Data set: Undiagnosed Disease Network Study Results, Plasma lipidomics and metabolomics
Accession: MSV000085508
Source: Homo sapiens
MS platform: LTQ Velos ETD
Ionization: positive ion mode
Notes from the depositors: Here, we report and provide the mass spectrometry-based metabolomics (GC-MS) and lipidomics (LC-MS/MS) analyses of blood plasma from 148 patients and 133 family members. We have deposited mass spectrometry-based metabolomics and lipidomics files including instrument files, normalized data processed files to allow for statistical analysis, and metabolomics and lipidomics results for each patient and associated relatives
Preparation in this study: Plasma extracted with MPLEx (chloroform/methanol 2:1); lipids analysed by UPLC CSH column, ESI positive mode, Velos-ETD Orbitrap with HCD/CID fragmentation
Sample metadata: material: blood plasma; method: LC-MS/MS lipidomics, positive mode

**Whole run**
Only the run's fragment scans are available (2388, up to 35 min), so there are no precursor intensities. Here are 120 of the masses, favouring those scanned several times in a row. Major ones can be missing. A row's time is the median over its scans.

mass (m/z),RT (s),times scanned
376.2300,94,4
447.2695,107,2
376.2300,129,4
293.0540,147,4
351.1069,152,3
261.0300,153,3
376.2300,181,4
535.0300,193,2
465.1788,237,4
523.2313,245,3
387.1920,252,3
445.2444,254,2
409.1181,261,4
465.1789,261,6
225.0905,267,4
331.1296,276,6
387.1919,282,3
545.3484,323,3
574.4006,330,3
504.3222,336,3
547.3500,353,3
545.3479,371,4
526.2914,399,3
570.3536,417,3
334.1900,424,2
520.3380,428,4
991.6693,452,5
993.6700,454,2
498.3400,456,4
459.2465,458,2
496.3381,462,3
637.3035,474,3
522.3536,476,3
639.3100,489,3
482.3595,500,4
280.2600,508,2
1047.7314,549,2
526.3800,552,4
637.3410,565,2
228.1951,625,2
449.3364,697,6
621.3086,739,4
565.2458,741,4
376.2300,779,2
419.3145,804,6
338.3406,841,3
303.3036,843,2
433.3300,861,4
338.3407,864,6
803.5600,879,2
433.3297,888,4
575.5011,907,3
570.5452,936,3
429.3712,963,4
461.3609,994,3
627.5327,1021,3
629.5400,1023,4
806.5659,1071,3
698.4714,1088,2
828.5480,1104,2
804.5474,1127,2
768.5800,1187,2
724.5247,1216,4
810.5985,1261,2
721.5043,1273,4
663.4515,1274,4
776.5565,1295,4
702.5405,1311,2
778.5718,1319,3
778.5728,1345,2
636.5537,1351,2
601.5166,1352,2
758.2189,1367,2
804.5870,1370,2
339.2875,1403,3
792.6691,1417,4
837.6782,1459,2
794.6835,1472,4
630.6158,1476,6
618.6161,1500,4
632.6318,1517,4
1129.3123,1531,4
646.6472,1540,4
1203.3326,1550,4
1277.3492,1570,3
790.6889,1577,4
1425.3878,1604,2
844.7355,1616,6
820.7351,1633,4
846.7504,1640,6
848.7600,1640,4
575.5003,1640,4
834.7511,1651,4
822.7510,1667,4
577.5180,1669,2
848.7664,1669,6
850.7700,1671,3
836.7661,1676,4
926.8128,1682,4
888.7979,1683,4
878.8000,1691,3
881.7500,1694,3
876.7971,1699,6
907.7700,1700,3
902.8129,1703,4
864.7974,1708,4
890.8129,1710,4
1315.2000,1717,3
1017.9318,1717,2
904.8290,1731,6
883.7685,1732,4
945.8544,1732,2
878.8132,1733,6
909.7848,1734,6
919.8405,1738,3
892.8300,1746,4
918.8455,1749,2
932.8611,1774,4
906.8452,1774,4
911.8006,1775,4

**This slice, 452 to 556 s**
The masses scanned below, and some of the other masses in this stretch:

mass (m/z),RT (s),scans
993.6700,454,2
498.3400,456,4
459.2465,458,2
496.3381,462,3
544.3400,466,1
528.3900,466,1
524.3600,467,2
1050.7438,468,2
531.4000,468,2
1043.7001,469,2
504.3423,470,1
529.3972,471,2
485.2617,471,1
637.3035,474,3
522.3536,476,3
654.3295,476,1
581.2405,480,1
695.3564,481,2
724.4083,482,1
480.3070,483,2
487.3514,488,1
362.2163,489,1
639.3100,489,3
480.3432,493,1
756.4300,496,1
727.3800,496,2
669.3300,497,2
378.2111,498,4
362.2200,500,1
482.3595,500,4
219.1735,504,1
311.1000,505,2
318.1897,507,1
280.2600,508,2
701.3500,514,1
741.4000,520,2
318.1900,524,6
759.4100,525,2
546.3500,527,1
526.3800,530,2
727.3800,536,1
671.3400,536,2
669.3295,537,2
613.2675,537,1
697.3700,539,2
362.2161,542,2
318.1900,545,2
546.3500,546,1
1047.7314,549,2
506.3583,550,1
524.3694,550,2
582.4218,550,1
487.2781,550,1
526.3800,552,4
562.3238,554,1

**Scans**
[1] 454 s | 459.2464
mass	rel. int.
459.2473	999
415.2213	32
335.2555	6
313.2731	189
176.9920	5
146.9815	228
Peaks explained: 313.2731 C19H37O3+, 146.9815 C2H5NaO4P+. Tentatively C=COP(=O)(O)OCC(O)COC(=O)CCCCCCCCCCCCCCC or a related isomer (C21H41O7P, [M+Na]+). Estimated probability 0.51. Class: Glycerophospholipids.
Chance of each structure for C21H41O7P [M+Na]+:
C=COP(=O)(O)OCC(O)COC(=O)CCCCCCCCCCCCCCC, p=25%
CCCCCCCCCCCCCCCC(=O)OCC(O)COP1(=O)OCCO1 (in silico), p=10%
none of these, p=65%

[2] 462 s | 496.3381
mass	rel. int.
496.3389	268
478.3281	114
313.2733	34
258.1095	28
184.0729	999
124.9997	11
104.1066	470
[M+H]+ of LPC 16:0, C24H50NO7P (rule-based lipid annotation).

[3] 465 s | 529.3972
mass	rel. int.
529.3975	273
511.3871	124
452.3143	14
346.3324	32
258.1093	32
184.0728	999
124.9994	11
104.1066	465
Mass differences fit H2O to 511.3871. Fragments with one fitting formula: 104.1066 C5H14NO+. Formula candidates: C25H58N2O7P+ 0.09. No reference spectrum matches.

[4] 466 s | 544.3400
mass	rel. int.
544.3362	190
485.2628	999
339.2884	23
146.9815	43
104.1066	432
Probably LPC 20:4, C28H50NO7P, as [M+H]+. Estimated probability 0.87.

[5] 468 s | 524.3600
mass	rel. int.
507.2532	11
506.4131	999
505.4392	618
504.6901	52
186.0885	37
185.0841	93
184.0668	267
Composition C26H53NO7P+; not identified further. The selected precursor is its M+2 isotope peak.

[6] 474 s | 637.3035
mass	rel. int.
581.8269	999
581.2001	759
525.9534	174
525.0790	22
Ion formula probably C33H51O8P2+. This ion alone may not settle the call. Some main peaks are unassigned, so the spectrum may be mixed.

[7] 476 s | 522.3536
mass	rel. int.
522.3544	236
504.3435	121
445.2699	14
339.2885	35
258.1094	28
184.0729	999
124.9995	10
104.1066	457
Assigned product ions: 504.3435 C26H51NO6P+, 184.0729 C5H15NO4P+, 104.1066 C5H14NO+. [M+H]+ of LPC 18:1, C26H52NO7P (rule-based lipid annotation). The chain is known only by its carbons and double bonds.

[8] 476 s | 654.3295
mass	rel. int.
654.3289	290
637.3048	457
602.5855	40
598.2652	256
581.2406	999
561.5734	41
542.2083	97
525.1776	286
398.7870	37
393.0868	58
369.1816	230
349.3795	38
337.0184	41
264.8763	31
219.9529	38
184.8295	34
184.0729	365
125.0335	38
Mass differences fit NH3 to 637.3048. Assigned ions: 637.3048 C33H51O8P2+, 581.2406 C29H43O8P2+, 525.1776 C25H35O8P2+, 184.0729 C5H15NO4P+. Ion formula probably C33H54NO8P2+. Estimated probability 0.62.

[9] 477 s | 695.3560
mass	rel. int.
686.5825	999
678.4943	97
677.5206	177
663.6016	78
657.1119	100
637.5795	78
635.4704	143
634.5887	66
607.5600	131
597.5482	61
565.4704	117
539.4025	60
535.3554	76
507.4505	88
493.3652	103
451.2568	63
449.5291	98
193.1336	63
Ion formula probably C35H57N2O8P2+. This ion alone may not settle the call.

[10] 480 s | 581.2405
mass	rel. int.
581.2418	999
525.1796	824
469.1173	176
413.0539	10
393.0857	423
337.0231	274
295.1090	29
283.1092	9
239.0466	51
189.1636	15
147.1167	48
Mass differences fit C4H8 to 525.1796. Fragments with one fitting formula: 147.1167 C11H15+. Formula candidates: C29H43O8P2+ 0.17. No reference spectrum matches.

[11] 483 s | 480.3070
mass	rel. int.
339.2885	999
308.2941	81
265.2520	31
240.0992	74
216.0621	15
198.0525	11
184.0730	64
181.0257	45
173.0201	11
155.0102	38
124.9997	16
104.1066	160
Assigned product ions: 339.2885 C21H39O3+, 308.2941 C20H38NO+, 240.0992 C8H19NO5P+, 104.1066 C5H14NO+. Composition C23H47NO7P+; not identified further. Estimated probability 1.00. Class: Glycerophospholipids.

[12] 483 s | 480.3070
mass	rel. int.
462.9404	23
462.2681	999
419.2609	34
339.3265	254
Composition C23H47NO7P+; not identified further. A better scan would help confirm this. Some main peaks are unassigned, so the spectrum may be mixed.

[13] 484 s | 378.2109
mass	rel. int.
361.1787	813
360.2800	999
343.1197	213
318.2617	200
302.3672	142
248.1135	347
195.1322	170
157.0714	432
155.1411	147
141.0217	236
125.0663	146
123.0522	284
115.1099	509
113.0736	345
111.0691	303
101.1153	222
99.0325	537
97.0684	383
Ion formula probably C17H32NO8+. A better scan would help confirm this.

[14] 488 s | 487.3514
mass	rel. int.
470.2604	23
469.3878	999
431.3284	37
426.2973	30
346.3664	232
Ion formula probably C29H47N2O4+. A better scan would help confirm this. Some main peaks are unassigned, so the spectrum may be mixed.

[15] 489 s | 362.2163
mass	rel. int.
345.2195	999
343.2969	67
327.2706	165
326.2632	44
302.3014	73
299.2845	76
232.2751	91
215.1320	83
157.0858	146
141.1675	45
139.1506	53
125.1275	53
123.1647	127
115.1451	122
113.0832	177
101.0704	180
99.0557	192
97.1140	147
Composition C17H32NO7+; not identified further. A better scan would help confirm this.

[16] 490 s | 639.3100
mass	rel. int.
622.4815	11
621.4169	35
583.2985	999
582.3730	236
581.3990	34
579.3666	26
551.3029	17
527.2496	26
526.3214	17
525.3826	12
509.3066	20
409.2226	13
Formula candidates: C31H47N2O12+ 0.10. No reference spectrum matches.

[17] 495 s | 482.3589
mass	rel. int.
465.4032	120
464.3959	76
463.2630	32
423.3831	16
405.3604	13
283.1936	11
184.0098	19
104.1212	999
Composition C24H53NO6P+; not identified further. A better scan would help confirm this. Some main peaks are unassigned, so the spectrum may be mixed.

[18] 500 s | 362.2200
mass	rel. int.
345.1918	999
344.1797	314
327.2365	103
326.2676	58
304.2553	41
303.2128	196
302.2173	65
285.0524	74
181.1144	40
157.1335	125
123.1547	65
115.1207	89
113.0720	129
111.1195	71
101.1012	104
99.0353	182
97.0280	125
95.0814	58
Fragments with one fitting formula: 157.1335 C8H17N2O+, 97.0280 C5H5O2+. No formula scored well. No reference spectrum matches.

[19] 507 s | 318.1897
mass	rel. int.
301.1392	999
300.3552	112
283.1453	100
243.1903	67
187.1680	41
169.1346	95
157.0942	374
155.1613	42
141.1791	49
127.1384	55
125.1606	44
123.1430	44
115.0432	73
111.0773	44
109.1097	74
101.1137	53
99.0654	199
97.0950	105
Composition C15H28NO6+; not identified further. A better scan would help confirm this. Some main peaks are unassigned, so the spectrum may be mixed.

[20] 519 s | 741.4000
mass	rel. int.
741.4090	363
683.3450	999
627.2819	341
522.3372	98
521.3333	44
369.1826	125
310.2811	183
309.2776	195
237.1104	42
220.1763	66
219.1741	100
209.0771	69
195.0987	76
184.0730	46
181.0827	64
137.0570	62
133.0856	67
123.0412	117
Fragments with one fitting formula: 133.0856 C6H13O3+. No formula scored well. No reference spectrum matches.

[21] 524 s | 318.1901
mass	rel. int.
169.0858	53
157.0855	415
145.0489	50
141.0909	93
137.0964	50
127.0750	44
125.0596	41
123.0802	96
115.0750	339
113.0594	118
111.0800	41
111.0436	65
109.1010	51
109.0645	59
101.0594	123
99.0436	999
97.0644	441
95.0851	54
Composition C15H28NO6+; not identified further. Estimated probability 0.99.

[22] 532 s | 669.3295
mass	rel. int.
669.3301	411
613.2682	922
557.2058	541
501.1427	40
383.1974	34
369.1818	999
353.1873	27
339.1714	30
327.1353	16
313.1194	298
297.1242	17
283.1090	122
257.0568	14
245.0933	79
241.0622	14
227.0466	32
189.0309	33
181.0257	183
Mass differences fit C4H8 to 613.2682. Formula candidates: C34H55O9P2+ 0.16. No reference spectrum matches.

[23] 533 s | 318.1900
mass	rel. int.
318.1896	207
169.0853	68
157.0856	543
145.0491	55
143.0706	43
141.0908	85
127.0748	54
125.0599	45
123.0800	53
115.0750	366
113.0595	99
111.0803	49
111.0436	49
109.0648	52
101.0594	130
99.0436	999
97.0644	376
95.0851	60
Composition C15H28NO6+; not identified further. Estimated probability 0.99.

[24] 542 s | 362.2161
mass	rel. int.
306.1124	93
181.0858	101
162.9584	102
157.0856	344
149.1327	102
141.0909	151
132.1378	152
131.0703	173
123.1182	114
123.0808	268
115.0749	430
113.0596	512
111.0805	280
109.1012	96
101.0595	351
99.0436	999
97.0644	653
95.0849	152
Likely formula C17H28O7 ([M+NH4]+, ion C17H32NO7+). Estimated probability 0.78.

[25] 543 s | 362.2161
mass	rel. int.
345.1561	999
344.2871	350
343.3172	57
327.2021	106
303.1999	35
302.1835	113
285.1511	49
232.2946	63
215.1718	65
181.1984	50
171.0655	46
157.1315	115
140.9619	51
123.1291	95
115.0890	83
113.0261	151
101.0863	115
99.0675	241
Composition C17H32NO7+; not identified further. A better scan would help confirm this.

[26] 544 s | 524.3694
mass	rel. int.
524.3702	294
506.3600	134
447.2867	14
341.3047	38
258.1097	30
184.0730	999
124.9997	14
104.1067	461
Lipid: LPC 18:0 (C26H54NO7P, [M+H]+).

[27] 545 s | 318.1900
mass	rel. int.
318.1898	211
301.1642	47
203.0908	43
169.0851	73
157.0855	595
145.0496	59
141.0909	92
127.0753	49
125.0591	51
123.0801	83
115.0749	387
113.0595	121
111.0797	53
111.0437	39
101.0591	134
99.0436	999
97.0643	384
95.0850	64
Composition C15H28NO6+; not identified further. Estimated probability 0.99.

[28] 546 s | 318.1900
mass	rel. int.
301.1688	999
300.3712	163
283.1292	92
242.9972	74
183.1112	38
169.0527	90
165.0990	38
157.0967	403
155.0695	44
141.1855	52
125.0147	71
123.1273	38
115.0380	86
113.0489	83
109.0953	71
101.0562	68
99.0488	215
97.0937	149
Composition C15H28NO6+; not identified further. A better scan would help confirm this. Some main peaks are unassigned, so the spectrum may be mixed.

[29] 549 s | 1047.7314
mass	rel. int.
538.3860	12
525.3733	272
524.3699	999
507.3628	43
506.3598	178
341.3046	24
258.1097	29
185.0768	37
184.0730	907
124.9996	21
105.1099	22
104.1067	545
Elutes with scan 26, and together they fit one molecule, C26H54NO7P, as [M+H]+ there and [2M+H]+ here. That would make the ion C52H109N2O14P2+.

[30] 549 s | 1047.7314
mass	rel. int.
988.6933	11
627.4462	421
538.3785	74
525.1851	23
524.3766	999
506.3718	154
Comes out with scan 26, and together they fit one molecule, C26H54NO7P, as [M+H]+ there and [2M+H]+ here. The ion is then C52H109N2O14P2+.

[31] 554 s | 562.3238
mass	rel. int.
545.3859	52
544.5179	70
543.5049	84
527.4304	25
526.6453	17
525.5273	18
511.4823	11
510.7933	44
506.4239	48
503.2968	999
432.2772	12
Appears at about the same time as scan 26, and together they fit one molecule, C26H54NO7P, as [M+H]+ there and [M+K]+ here. That would make the ion C26H54KNO7P+.

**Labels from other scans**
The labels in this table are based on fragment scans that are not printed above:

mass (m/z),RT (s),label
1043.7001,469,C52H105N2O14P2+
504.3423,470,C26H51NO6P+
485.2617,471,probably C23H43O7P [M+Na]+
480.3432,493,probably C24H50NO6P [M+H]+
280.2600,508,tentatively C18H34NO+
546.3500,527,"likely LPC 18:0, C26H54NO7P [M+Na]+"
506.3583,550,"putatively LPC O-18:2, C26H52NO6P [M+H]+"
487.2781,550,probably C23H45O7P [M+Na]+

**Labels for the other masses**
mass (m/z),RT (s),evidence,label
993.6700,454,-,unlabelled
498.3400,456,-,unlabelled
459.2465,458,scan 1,"tentatively C=COP(=O)(O)OCC(O)COC(=O)CCCCCCCCCCCCCCC or an isomer, C21H41O7P [M+Na]+"
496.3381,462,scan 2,"LPC 16:0, C24H50NO7P [M+H]+"
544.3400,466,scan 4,"likely LPC 20:4, C28H50NO7P [M+H]+"
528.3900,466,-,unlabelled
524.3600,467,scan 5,perhaps an isotope peak of C26H53NO7P+
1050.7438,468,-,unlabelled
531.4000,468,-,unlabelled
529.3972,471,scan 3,unlabelled
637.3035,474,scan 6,tentatively C33H51O8P2+ (the spectrum may be mixed)
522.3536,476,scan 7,"LPC 18:1, C26H52NO7P [M+H]+"
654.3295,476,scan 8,tentatively C33H54NO8P2+
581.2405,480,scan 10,unlabelled
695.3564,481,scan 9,tentatively C35H57N2O8P2+
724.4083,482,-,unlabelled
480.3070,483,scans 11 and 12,C23H47NO7P+
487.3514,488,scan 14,tentatively C29H47N2O4+ (the spectrum may be mixed)
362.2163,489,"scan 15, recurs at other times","probably C17H32NO7+ (perhaps background, or a peak's tail)"
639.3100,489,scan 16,unlabelled
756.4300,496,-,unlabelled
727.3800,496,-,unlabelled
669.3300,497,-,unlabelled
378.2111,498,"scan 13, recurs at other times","tentatively C17H32NO8+ (perhaps background, or a peak's tail)"
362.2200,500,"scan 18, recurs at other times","unlabelled (perhaps background, or a peak's tail)"
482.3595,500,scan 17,probably C24H53NO6P+ (the spectrum may be mixed)
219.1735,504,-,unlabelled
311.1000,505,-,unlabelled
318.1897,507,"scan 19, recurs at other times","probably C15H28NO6+ (the spectrum may be mixed) (perhaps background, or a peak's tail)"
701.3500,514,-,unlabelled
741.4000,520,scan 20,unlabelled
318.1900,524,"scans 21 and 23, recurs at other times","C15H28NO6+ (perhaps background, or a peak's tail)"
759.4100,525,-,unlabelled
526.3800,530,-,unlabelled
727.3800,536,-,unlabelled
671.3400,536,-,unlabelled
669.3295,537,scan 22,unlabelled
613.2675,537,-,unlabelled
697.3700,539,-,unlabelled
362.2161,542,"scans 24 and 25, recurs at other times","probably C17H28O7 [M+NH4]+ (perhaps background, or a peak's tail)"
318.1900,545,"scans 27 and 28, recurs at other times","C15H28NO6+ (perhaps background, or a peak's tail)"
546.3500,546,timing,probably [M+Na]+ of the molecule that gives 524.3694 (LPC 18:0)
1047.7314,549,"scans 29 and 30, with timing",probably [2M+H]+ of the molecule that gives 524.3694 (LPC 18:0)
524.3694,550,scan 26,"LPC 18:0, C26H54NO7P [M+H]+"
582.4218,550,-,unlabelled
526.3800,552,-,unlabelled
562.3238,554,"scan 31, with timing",probably [M+K]+ of the molecule that gives 524.3694 (LPC 18:0)

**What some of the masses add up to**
- At 550 s, 4 masses probably come from one molecule, LPC 18:0 (C26H54NO7P): 524.3694 [M+H]+, 546.3500 [M+Na]+, 562.3238 [M+K]+ and 1047.7314 [2M+H]+.